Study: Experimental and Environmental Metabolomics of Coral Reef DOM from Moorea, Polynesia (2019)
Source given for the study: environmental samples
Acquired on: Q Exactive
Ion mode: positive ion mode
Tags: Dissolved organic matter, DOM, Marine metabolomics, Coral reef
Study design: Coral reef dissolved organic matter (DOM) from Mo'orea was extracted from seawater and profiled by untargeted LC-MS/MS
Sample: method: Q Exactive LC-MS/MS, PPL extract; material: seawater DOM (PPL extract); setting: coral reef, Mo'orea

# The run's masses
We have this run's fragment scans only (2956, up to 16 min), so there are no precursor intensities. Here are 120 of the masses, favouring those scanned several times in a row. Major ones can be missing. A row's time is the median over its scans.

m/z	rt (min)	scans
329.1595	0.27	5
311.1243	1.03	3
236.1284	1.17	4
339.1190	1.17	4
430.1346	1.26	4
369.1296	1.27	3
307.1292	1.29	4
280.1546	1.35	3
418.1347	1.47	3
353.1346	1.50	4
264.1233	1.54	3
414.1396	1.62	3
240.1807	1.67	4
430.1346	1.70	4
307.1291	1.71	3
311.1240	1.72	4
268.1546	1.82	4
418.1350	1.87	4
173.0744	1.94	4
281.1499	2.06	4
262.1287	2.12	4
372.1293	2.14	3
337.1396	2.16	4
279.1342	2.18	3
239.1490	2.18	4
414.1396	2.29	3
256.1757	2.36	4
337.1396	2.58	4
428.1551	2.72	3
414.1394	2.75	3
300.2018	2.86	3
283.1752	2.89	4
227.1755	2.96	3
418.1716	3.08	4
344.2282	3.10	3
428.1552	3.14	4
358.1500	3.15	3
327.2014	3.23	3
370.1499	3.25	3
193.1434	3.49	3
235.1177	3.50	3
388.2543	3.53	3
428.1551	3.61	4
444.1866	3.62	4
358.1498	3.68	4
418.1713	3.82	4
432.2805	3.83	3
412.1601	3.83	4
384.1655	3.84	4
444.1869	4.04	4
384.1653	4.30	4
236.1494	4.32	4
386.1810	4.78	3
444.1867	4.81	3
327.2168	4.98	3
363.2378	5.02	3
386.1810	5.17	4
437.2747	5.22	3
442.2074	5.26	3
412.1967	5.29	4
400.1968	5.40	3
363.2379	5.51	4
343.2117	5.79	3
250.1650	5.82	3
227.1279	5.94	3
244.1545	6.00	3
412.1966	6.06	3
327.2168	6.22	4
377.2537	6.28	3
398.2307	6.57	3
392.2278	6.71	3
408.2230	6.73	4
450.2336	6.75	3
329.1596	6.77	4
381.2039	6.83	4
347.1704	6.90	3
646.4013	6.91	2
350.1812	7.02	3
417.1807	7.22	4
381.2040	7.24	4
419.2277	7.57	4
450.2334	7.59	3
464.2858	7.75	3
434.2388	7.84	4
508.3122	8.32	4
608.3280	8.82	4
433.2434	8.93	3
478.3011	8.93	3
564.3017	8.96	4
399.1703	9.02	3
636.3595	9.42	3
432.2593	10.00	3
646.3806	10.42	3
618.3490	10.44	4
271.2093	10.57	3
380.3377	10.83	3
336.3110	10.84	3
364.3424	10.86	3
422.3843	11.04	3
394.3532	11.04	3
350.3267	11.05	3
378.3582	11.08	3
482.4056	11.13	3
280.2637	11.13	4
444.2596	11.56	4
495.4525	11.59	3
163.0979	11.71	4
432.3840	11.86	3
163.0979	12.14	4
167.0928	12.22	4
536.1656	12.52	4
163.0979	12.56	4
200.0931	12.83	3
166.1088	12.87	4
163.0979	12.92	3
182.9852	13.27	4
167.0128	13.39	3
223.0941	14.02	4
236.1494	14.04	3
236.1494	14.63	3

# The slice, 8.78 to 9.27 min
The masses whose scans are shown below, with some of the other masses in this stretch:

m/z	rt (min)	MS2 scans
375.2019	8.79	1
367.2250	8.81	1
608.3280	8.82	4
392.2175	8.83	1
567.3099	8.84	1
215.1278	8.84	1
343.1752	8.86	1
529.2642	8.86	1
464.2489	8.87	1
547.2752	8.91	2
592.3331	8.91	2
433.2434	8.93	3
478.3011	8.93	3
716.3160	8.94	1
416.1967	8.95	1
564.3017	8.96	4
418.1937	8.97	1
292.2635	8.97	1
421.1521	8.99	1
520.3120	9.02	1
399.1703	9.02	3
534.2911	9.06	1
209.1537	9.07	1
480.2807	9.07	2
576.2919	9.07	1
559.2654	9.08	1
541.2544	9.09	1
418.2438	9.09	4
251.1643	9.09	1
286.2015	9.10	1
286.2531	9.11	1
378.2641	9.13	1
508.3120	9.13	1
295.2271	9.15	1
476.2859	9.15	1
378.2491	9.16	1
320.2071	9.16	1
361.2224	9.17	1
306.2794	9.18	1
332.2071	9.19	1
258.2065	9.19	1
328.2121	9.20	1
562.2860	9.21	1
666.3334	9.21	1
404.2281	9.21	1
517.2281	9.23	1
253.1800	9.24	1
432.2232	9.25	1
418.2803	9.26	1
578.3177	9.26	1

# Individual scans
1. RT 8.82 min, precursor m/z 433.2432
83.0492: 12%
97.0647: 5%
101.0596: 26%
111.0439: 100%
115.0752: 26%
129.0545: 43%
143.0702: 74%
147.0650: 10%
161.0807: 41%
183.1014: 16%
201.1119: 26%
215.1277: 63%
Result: C21H37O9+; most likely C21H36O9 as [M+H]+. No structure assigned. (p = 0.75).
Assigned peaks:
215.1277 = C11H19O4+
201.1119 = C10H17O4+
183.1014 = C10H15O3+
161.0807 = C7H13O4+
147.0650 = C6H11O4+
143.0702 = C7H11O3+
115.0752 = C6H11O2+
111.0439 = C6H7O2+
101.0596 = C5H9O2+
97.0647 = C6H9O+
83.0492 = C5H7O+

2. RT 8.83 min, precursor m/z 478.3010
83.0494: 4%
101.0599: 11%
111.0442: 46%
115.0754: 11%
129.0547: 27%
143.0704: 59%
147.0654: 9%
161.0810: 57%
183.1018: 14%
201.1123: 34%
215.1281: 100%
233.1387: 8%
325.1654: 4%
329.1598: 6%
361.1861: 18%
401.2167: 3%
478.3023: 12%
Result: C23H44NO9+; most likely C23H40O9 as [M+NH4]+. No structure assigned. (p = 0.89).
Assigned peaks:
478.3023 = precursor
361.1861 = C17H29O8+ loss of C6H15NO
233.1387 = C11H21O5+
215.1281 = C11H19O4+
201.1123 = C10H17O4+
183.1018 = C10H15O3+
161.0810 = C7H13O4+
147.0654 = C6H11O4+
143.0704 = C7H11O3+
115.0754 = C6H11O2+
111.0442 = C6H7O2+
101.0599 = C5H9O2+
83.0494 = C5H7O+

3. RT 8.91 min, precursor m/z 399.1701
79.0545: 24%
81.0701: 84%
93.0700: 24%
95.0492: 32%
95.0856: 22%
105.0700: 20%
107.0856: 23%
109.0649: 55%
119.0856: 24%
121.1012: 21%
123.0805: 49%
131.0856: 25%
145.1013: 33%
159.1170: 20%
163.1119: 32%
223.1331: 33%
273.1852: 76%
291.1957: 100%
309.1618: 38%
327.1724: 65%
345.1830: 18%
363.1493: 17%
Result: Losses from the precursor: 2 H2O to 363.1493. Fragments with one fitting formula: 163.1119 C11H15O+, 159.1170 C12H15+, 145.1013 C11H13+, 131.0856 C10H11+, 123.0805 C8H11O+, 121.1012 C9H13+, 119.0856 C9H11+, 109.0649 C7H9O+, 107.0856 C8H11+, 105.0700 C8H9+, 95.0856 C7H11+, 95.0492 C6H7O+, 93.0700 C7H9+, 81.0701 C6H9+, 79.0545 C6H7+.

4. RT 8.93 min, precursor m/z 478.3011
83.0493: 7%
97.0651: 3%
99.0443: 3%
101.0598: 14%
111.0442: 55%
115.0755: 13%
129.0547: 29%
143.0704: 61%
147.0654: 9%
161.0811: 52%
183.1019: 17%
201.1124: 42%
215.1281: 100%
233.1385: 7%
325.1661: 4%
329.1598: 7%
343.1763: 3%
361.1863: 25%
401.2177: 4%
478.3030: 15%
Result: C23H44NO9+; most likely C23H40O9 as [M+NH4]+. No structure assigned. (p = 0.89).
Assigned peaks:
478.3030 = precursor
361.1863 = C17H29O8+ loss of C6H15NO
233.1385 = C11H21O5+
215.1281 = C11H19O4+
201.1124 = C10H17O4+
183.1019 = C10H15O3+
161.0811 = C7H13O4+
147.0654 = C6H11O4+
143.0704 = C7H11O3+
115.0755 = C6H11O2+
111.0442 = C6H7O2+
101.0598 = C5H9O2+
83.0493 = C5H7O+

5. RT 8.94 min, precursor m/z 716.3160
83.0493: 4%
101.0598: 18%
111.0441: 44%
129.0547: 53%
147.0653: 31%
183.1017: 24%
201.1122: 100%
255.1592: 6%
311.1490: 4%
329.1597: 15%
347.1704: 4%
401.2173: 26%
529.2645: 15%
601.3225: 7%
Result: C30H54NO16S+; most likely C30H50O16S as [M+NH4]+. No structure assigned. (p = 0.88).
Possible structures for C30H50O16S [M+NH4]+ (probability):
O=C(O)CCCCC(=O)OCCCCOC(=O)CCCCC(=O)OCCCCOC(=O)CCCCC(=O)OCCCCOS(=O)(=O)O (in silico) (0.11)
other (0.89)
Assigned peaks:
529.2645 = C26H41O11+
401.2173 = C20H33O8+
329.1597 = C16H25O7+
255.1592 = C14H23O4+
201.1122 = C10H17O4+
183.1017 = C10H15O3+
147.0653 = C6H11O4+
111.0441 = C6H7O2+
101.0598 = C5H9O2+
83.0493 = C5H7O+

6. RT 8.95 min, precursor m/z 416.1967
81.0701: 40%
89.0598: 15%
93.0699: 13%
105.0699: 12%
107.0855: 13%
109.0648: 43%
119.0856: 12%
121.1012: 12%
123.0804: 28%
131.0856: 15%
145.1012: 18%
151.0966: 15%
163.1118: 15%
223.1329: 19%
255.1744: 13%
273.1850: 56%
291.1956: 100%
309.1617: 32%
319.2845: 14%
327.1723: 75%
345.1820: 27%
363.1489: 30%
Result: Fragments with one fitting formula: 163.1118 C11H15O+, 151.0966 C6H15O4+, 145.1012 C11H13+, 131.0856 C10H11+, 123.0804 C8H11O+, 121.1012 C9H13+, 119.0856 C9H11+, 109.0648 C7H9O+, 107.0855 C8H11+, 105.0699 C8H9+, 93.0699 C7H9+, 89.0598 C4H9O2+, 81.0701 C6H9+.

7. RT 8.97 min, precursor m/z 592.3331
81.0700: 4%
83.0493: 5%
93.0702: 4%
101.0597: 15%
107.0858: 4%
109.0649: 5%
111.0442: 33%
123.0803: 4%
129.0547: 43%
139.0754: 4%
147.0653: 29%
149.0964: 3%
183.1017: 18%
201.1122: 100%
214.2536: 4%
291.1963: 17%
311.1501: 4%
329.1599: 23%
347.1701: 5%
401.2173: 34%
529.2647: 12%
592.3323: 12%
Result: C28H50NO12+; most likely C28H46O12 as [M+NH4]+. No structure assigned. (p = 0.89). Class: Carboxylic acids and derivatives.
Assigned peaks:
592.3323 = precursor
529.2647 = C26H41O11+
401.2173 = C20H33O8+ loss of C8H17NO4
347.1701 = C16H27O8+
329.1599 = C16H25O7+
311.1501 = C16H23O6+
291.1963 = C18H27O3+
201.1122 = C10H17O4+
183.1017 = C10H15O3+
147.0653 = C6H11O4+
111.0442 = C6H7O2+
109.0649 = C7H9O+
101.0597 = C5H9O2+
83.0493 = C5H7O+

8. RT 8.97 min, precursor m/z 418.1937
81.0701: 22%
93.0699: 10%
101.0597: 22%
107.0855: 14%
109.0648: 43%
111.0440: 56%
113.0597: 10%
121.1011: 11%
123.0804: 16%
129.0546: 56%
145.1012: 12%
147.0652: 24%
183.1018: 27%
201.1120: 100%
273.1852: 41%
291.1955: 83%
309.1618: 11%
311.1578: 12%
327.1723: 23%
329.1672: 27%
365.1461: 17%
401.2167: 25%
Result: Fragments with one fitting formula: 147.0652 C6H11O4+, 145.1012 C11H13+, 123.0804 C8H11O+, 121.1011 C9H13+, 113.0597 C6H9O2+, 111.0440 C6H7O2+, 109.0648 C7H9O+, 107.0855 C8H11+, 101.0597 C5H9O2+, 93.0699 C7H9+, 81.0701 C6H9+.

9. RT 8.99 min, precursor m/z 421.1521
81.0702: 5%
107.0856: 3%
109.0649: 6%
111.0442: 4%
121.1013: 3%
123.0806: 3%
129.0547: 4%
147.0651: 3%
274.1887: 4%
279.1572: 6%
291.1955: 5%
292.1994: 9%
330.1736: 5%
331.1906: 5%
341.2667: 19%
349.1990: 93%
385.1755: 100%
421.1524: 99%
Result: Ion formula probably C18H32Cl2NaO5+.

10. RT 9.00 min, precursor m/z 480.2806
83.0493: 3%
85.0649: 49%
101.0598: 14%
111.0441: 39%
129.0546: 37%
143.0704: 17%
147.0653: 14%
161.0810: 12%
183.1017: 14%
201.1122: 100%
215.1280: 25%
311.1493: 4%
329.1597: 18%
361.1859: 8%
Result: [M+NH4]+ of C22H38O10; a weak lead is O=C(CCCCC(=O)OCCCCOC(=O)CCC(=O)OCCCCO)OCCCCO or something close to it. (p = 0.52).
Assigned peaks:
361.1859 = C17H29O8+ loss of C5H13NO2
215.1280 = C11H19O4+
201.1122 = C10H17O4+
183.1017 = C10H15O3+
161.0810 = C7H13O4+
147.0653 = C6H11O4+
143.0704 = C7H11O3+
111.0441 = C6H7O2+
101.0598 = C5H9O2+
85.0649 = C5H9O+

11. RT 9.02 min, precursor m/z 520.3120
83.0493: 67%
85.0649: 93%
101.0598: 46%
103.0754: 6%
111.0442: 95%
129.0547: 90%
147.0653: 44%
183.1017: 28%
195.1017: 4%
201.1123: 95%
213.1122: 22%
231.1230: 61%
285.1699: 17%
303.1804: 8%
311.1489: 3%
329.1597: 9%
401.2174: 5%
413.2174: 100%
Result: C25H46NO10+; most likely C25H42O10 as [M+NH4]+. No structure assigned. (p = 0.90).
Assigned peaks:
401.2174 = C20H33O8+ loss of C5H13NO2
329.1597 = C16H25O7+ loss of C9H21NO3
303.1804 = C15H27O6+
285.1699 = C15H25O5+
231.1230 = C11H19O5+
213.1122 = C11H17O4+
201.1123 = C10H17O4+
183.1017 = C10H15O3+
147.0653 = C6H11O4+
111.0442 = C6H7O2+
103.0754 = C5H11O2+
101.0598 = C5H9O2+
85.0649 = C5H9O+
83.0493 = C5H7O+

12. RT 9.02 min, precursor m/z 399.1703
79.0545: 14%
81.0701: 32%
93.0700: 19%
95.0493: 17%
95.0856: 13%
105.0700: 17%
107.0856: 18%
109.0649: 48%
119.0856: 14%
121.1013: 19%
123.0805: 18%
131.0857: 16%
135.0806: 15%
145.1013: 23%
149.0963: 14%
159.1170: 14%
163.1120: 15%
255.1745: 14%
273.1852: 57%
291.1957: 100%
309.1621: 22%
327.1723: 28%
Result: Fragments with one fitting formula: 163.1120 C11H15O+, 159.1170 C12H15+, 149.0963 C10H13O+, 145.1013 C11H13+, 135.0806 C9H11O+, 131.0857 C10H11+, 123.0805 C8H11O+, 121.1013 C9H13+, 119.0856 C9H11+, 109.0649 C7H9O+, 107.0856 C8H11+, 105.0700 C8H9+, 95.0856 C7H11+, 95.0493 C6H7O+, 93.0700 C7H9+, 81.0701 C6H9+, 79.0545 C6H7+.

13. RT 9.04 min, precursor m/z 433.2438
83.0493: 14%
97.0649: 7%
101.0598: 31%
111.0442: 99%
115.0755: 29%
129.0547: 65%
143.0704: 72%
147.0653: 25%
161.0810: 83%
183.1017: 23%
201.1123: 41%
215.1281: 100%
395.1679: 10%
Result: C21H37O9+; most likely C21H36O9 as [M+H]+. No structure assigned. (p = 0.75).
Assigned peaks:
215.1281 = C11H19O4+
201.1123 = C10H17O4+
183.1017 = C10H15O3+
161.0810 = C7H13O4+
147.0653 = C6H11O4+
143.0704 = C7H11O3+
115.0755 = C6H11O2+
111.0442 = C6H7O2+
101.0598 = C5H9O2+
97.0649 = C6H9O+
83.0493 = C5H7O+

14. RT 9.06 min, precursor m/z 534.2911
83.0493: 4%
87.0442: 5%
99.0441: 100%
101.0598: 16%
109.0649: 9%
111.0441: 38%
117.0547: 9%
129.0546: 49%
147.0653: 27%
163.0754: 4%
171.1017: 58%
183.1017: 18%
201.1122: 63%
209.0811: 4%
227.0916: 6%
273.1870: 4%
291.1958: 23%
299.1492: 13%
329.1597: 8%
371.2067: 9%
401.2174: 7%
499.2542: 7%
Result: C25H44NO11+; most likely C25H40O11 as [M+NH4]+. No structure assigned. (p = 0.99).
Assigned peaks:
499.2542 = C25H39O10+ loss of H2O + NH3
401.2174 = C20H33O8+ loss of C5H11NO3
371.2067 = C19H31O7+ loss of C6H13NO4
329.1597 = C16H25O7+
299.1492 = C15H23O6+
291.1958 = C18H27O3+
227.0916 = C11H15O5+
201.1122 = C10H17O4+
183.1017 = C10H15O3+
171.1017 = C9H15O3+
163.0754 = C10H11O2+
147.0653 = C6H11O4+
117.0547 = C5H9O3+
111.0441 = C6H7O2+
109.0649 = C7H9O+
101.0598 = C5H9O2+
99.0441 = C5H7O2+
87.0442 = C4H7O2+

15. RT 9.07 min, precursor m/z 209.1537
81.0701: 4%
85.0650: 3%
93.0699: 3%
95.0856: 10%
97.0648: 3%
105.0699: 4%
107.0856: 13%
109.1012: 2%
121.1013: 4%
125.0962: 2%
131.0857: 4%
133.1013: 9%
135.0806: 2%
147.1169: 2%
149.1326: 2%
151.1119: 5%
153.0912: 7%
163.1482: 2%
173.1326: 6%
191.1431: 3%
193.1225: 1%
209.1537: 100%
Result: The ion is C13H21O2+. (p = 1.00).
Assigned peaks:
209.1537 = precursor
193.1225 = C12H17O2+ loss of CH4
191.1431 = C13H19O+ loss of H2O
173.1326 = C13H17+ loss of 2 H2O
163.1482 = C12H19+ loss of CH2O2
153.0912 = C9H13O2+ loss of C4H8
151.1119 = C10H15O+ loss of C3H6O
149.1326 = C11H17+ loss of C2H4O2
147.1169 = C11H15+ loss of C2H6O2
135.0806 = C9H11O+ loss of C4H10O
133.1013 = C10H13+ loss of C3H8O2
131.0857 = C10H11+
125.0962 = C8H13O+ loss of C5H8O
121.1013 = C9H13+ loss of C4H8O2
109.1012 = C8H13+ loss of C5H8O2
107.0856 = C8H11+ loss of C5H10O2
105.0699 = C8H9+ loss of C5H12O2
97.0648 = C6H9O+ loss of C7H12O
95.0856 = C7H11+ loss of C6H10O2
93.0699 = C7H9+ loss of C6H12O2
85.0650 = C5H9O+ loss of C8H12O
81.0701 = C6H9+ loss of C7H12O2

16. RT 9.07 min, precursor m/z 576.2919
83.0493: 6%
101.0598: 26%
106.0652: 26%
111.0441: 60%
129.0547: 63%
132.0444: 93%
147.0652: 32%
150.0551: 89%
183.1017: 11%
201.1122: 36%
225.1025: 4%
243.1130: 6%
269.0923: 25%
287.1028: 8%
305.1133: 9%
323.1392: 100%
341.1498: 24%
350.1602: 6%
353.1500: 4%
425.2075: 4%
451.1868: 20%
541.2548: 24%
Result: C29H42N3O9+; most likely C29H38N2O9 as [M+NH4]+. No structure assigned. (p = 0.90).
Assigned peaks:
541.2548 = C29H37N2O8+ loss of H2O + NH3
425.2075 = C24H29N2O5+ loss of C5H13NO4
350.1602 = C18H24NO6+
341.1498 = C19H21N2O4+
323.1392 = C19H19N2O3+
305.1133 = C15H17N2O5+
287.1028 = C15H15N2O4+
269.0923 = C15H13N2O3+
243.1130 = C14H15N2O2+
225.1025 = C14H13N2O+
201.1122 = C10H17O4+
183.1017 = C10H15O3+
150.0551 = C8H8NO2+
147.0652 = C6H11O4+
132.0444 = C8H6NO+
111.0441 = C6H7O2+
106.0652 = C7H8N+
101.0598 = C5H9O2+
83.0493 = C5H7O+

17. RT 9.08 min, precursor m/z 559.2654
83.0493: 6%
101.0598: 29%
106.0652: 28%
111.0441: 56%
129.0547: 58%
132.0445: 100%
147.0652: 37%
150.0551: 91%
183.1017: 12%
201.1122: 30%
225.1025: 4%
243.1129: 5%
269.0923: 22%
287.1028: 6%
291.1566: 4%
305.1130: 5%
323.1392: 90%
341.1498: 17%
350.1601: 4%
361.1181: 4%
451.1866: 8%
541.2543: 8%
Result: Appears at about the same time as scan 16, and together they fit one molecule, C29H38N2O9, as [M+NH4]+ there and [M+H]+ here. So this ion is probably C29H39N2O9+.
Assigned peaks:
541.2543 = C29H37N2O8+ loss of H2O
341.1498 = C19H21N2O4+
323.1392 = C19H19N2O3+
305.1130 = C15H17N2O5+
287.1028 = C15H15N2O4+
269.0923 = C15H13N2O3+
243.1129 = C14H15N2O2+
225.1025 = C14H13N2O+
201.1122 = C10H17O4+
183.1017 = C10H15O3+
150.0551 = C8H8NO2+
147.0652 = C6H11O4+
132.0445 = C8H6NO+
111.0441 = C6H7O2+
106.0652 = C7H8N+
101.0598 = C5H9O2+
83.0493 = C5H7O+

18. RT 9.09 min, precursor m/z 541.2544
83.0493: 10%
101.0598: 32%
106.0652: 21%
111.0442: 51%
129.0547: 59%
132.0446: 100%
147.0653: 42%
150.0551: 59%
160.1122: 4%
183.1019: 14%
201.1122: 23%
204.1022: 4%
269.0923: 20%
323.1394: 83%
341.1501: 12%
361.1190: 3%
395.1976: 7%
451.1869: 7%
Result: Comes out with scan 16, and the two masses fit one molecule, C29H38N2O9, as [M+NH4]+ there and [M+H-H2O]+ here. That would make the ion C29H37N2O8+.
Assigned peaks:
451.1869 = C25H27N2O6+ loss of C4H10O2
395.1976 = C23H27N2O4+ loss of C6H10O4
341.1501 = C19H21N2O4+
323.1394 = C19H19N2O3+
269.0923 = C15H13N2O3+
201.1122 = C10H17O4+
183.1019 = C10H15O3+
150.0551 = C8H8NO2+
147.0653 = C6H11O4+
132.0446 = C8H6NO+
111.0442 = C6H7O2+
106.0652 = C7H8N+
101.0598 = C5H9O2+
83.0493 = C5H7O+

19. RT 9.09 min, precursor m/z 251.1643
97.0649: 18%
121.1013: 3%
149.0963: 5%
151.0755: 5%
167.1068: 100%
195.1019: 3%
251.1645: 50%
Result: The ion is C15H23O3+. (p = 1.00).
Assigned peaks:
251.1645 = precursor
167.1068 = C10H15O2+ loss of C5H8O
151.0755 = C9H11O2+ loss of C6H12O
149.0963 = C10H13O+ loss of C5H10O2
97.0649 = C6H9O+ loss of C9H14O2

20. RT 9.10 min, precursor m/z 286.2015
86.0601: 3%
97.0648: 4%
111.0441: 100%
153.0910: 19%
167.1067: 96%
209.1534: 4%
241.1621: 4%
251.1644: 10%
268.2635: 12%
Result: The ion is C15H28NO4+. (p = 0.98).
Assigned peaks:
251.1644 = C15H23O3+ loss of H2O + NH3
167.1067 = C10H15O2+ loss of C5H13NO2
153.0910 = C9H13O2+ loss of C6H15NO2
111.0441 = C6H7O2+ loss of C9H21NO2
97.0648 = C6H9O+ loss of C9H19NO3

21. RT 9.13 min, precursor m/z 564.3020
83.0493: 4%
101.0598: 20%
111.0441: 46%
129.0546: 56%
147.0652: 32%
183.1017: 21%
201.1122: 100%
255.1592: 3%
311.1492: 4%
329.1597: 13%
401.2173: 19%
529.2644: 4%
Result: C26H46NO12+; most likely C26H42O12 as [M+NH4]+. No structure assigned. (p = 0.98).
Possible structures for C26H42O12 [M+NH4]+ (probability):
O=C(O)CCCCC(=O)OCCCCOC(=O)CCCCC(=O)OCCCCOC(=O)CCCCC(=O)O (in silico) (0.18)
other (0.82)
Assigned peaks:
401.2173 = C20H33O8+ loss of C6H13NO4
329.1597 = C16H25O7+
201.1122 = C10H17O4+
183.1017 = C10H15O3+
147.0652 = C6H11O4+
111.0441 = C6H7O2+
101.0598 = C5H9O2+
83.0493 = C5H7O+

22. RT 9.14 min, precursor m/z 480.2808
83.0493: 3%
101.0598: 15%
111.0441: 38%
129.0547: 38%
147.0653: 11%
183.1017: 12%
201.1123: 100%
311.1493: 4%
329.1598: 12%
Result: [M+NH4]+ of C22H38O10; a weak lead is O=C(CCCCC(=O)OCCCCOC(=O)CCC(=O)OCCCCO)OCCCCO or something close to it. (p = 0.52).
Assigned peaks:
201.1123 = C10H17O4+
183.1017 = C10H15O3+
147.0653 = C6H11O4+
111.0441 = C6H7O2+
101.0598 = C5H9O2+

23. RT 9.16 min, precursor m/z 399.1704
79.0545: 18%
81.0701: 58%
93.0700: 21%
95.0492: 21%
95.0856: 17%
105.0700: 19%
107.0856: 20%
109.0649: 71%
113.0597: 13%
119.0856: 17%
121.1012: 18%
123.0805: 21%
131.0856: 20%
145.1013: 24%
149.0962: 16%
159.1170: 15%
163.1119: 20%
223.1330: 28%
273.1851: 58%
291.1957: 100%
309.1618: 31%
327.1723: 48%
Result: Fragments with one fitting formula: 163.1119 C11H15O+, 159.1170 C12H15+, 149.0962 C10H13O+, 145.1013 C11H13+, 131.0856 C10H11+, 123.0805 C8H11O+, 121.1012 C9H13+, 119.0856 C9H11+, 113.0597 C6H9O2+, 109.0649 C7H9O+, 107.0856 C8H11+, 105.0700 C8H9+, 95.0856 C7H11+, 95.0492 C6H7O+, 93.0700 C7H9+, 81.0701 C6H9+, 79.0545 C6H7+.

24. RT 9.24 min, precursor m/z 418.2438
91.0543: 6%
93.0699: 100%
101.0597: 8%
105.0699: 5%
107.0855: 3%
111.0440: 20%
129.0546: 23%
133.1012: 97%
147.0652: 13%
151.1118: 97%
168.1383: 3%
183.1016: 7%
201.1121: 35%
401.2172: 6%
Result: [M+NH4]+ of C20H32O8; a weak lead is (AA-BD)2 cylic, O=C1CCCCC(=O)OCCCCOC(=O)CCCCC(=O)OCCCCO1 or something close to it. (p = 0.57).
Possible structures for C20H32O8 [M+NH4]+ (probability):
(AA-BD)2 cylic, O=C1CCCCC(=O)OCCCCOC(=O)CCCCC(=O)OCCCCO1 (0.14)
other (0.86)
Assigned peaks:
401.2172 = C20H33O8+ loss of NH3
201.1121 = C10H17O4+
183.1016 = C10H15O3+
151.1118 = C10H15O+
147.0652 = C6H11O4+
133.1012 = C10H13+
111.0440 = C6H7O2+
105.0699 = C8H9+
101.0597 = C5H9O2+
93.0699 = C7H9+
91.0543 = C7H7+

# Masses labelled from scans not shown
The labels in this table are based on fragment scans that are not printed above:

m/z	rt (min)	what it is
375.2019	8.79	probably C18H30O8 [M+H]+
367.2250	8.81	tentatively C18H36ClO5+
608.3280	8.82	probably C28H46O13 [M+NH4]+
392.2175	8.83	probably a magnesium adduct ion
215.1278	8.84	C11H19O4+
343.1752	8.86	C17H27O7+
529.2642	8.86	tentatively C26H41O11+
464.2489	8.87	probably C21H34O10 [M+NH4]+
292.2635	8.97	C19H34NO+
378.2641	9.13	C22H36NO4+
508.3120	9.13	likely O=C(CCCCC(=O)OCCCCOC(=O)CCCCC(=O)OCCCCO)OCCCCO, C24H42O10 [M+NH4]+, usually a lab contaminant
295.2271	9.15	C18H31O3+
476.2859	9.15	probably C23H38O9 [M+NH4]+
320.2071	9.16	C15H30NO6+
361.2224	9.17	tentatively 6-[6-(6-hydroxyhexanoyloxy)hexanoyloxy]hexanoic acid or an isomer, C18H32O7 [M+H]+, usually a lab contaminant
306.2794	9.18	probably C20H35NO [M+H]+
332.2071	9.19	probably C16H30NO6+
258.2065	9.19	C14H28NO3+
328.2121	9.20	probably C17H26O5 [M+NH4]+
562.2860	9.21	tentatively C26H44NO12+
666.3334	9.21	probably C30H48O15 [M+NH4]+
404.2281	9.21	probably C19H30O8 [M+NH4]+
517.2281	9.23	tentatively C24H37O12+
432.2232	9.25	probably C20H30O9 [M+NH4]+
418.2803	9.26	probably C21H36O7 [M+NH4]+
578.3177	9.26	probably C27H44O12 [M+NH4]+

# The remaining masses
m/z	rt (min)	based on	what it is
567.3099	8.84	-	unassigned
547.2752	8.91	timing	probably [M+H]+ of the molecule that gives 564.3017 (C26H42O12)
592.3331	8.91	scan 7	probably C28H46O12 [M+NH4]+
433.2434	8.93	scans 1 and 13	probably C21H36O9 [M+H]+
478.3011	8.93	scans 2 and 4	probably C23H40O9 [M+NH4]+
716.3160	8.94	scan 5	probably C30H50O16S [M+NH4]+
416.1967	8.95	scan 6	unassigned
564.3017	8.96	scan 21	probably C26H42O12 [M+NH4]+
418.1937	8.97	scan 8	unassigned
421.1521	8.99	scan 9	tentatively C18H32Cl2NaO5+
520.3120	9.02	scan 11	probably C25H42O10 [M+NH4]+
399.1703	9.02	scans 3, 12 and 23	unassigned
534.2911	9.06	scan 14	probably C25H40O11 [M+NH4]+
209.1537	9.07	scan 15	C13H21O2+
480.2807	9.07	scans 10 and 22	tentatively O=C(CCCCC(=O)OCCCCOC(=O)CCC(=O)OCCCCO)OCCCCO or an isomer, C22H38O10 [M+NH4]+, usually a lab contaminant
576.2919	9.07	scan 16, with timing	probably [M+NH4]+ of the molecule that gives 559.2654 (C29H38N2O9)
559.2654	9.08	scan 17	probably C29H38N2O9 [M+H]+
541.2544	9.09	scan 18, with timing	probably [M+H-H2O]+ of the molecule that gives 559.2654 (C29H38N2O9)
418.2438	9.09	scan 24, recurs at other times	tentatively (AA-BD)2 cylic or an isomer, C20H32O8 [M+NH4]+, usually a lab contaminant (perhaps background, or a peak's tail)
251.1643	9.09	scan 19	C15H23O3+
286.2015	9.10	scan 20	C15H28NO4+
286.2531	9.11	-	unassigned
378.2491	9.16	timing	probably [M+NH4]+ of the molecule that gives 361.2224 (C18H32O7), usually a lab contaminant
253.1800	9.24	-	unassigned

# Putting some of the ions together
- At 8.96 min, 2 masses probably come from one molecule, C26H42O12: 564.3017 [M+NH4]+ and 547.2752 [M+H]+.
- At 9.08 min, 3 masses probably come from one molecule, C29H38N2O9: 559.2654 [M+H]+, 576.2919 [M+NH4]+ and 541.2544 [M+H-H2O]+.
- At 9.17 min, 2 masses probably come from one molecule, tentatively 6-[6-(6-hydroxyhexanoyloxy)hexanoyloxy]hexanoic acid or an isomer (C18H32O7), usually a lab contaminant: 361.2224 [M+H]+ and 378.2491 [M+NH4]+.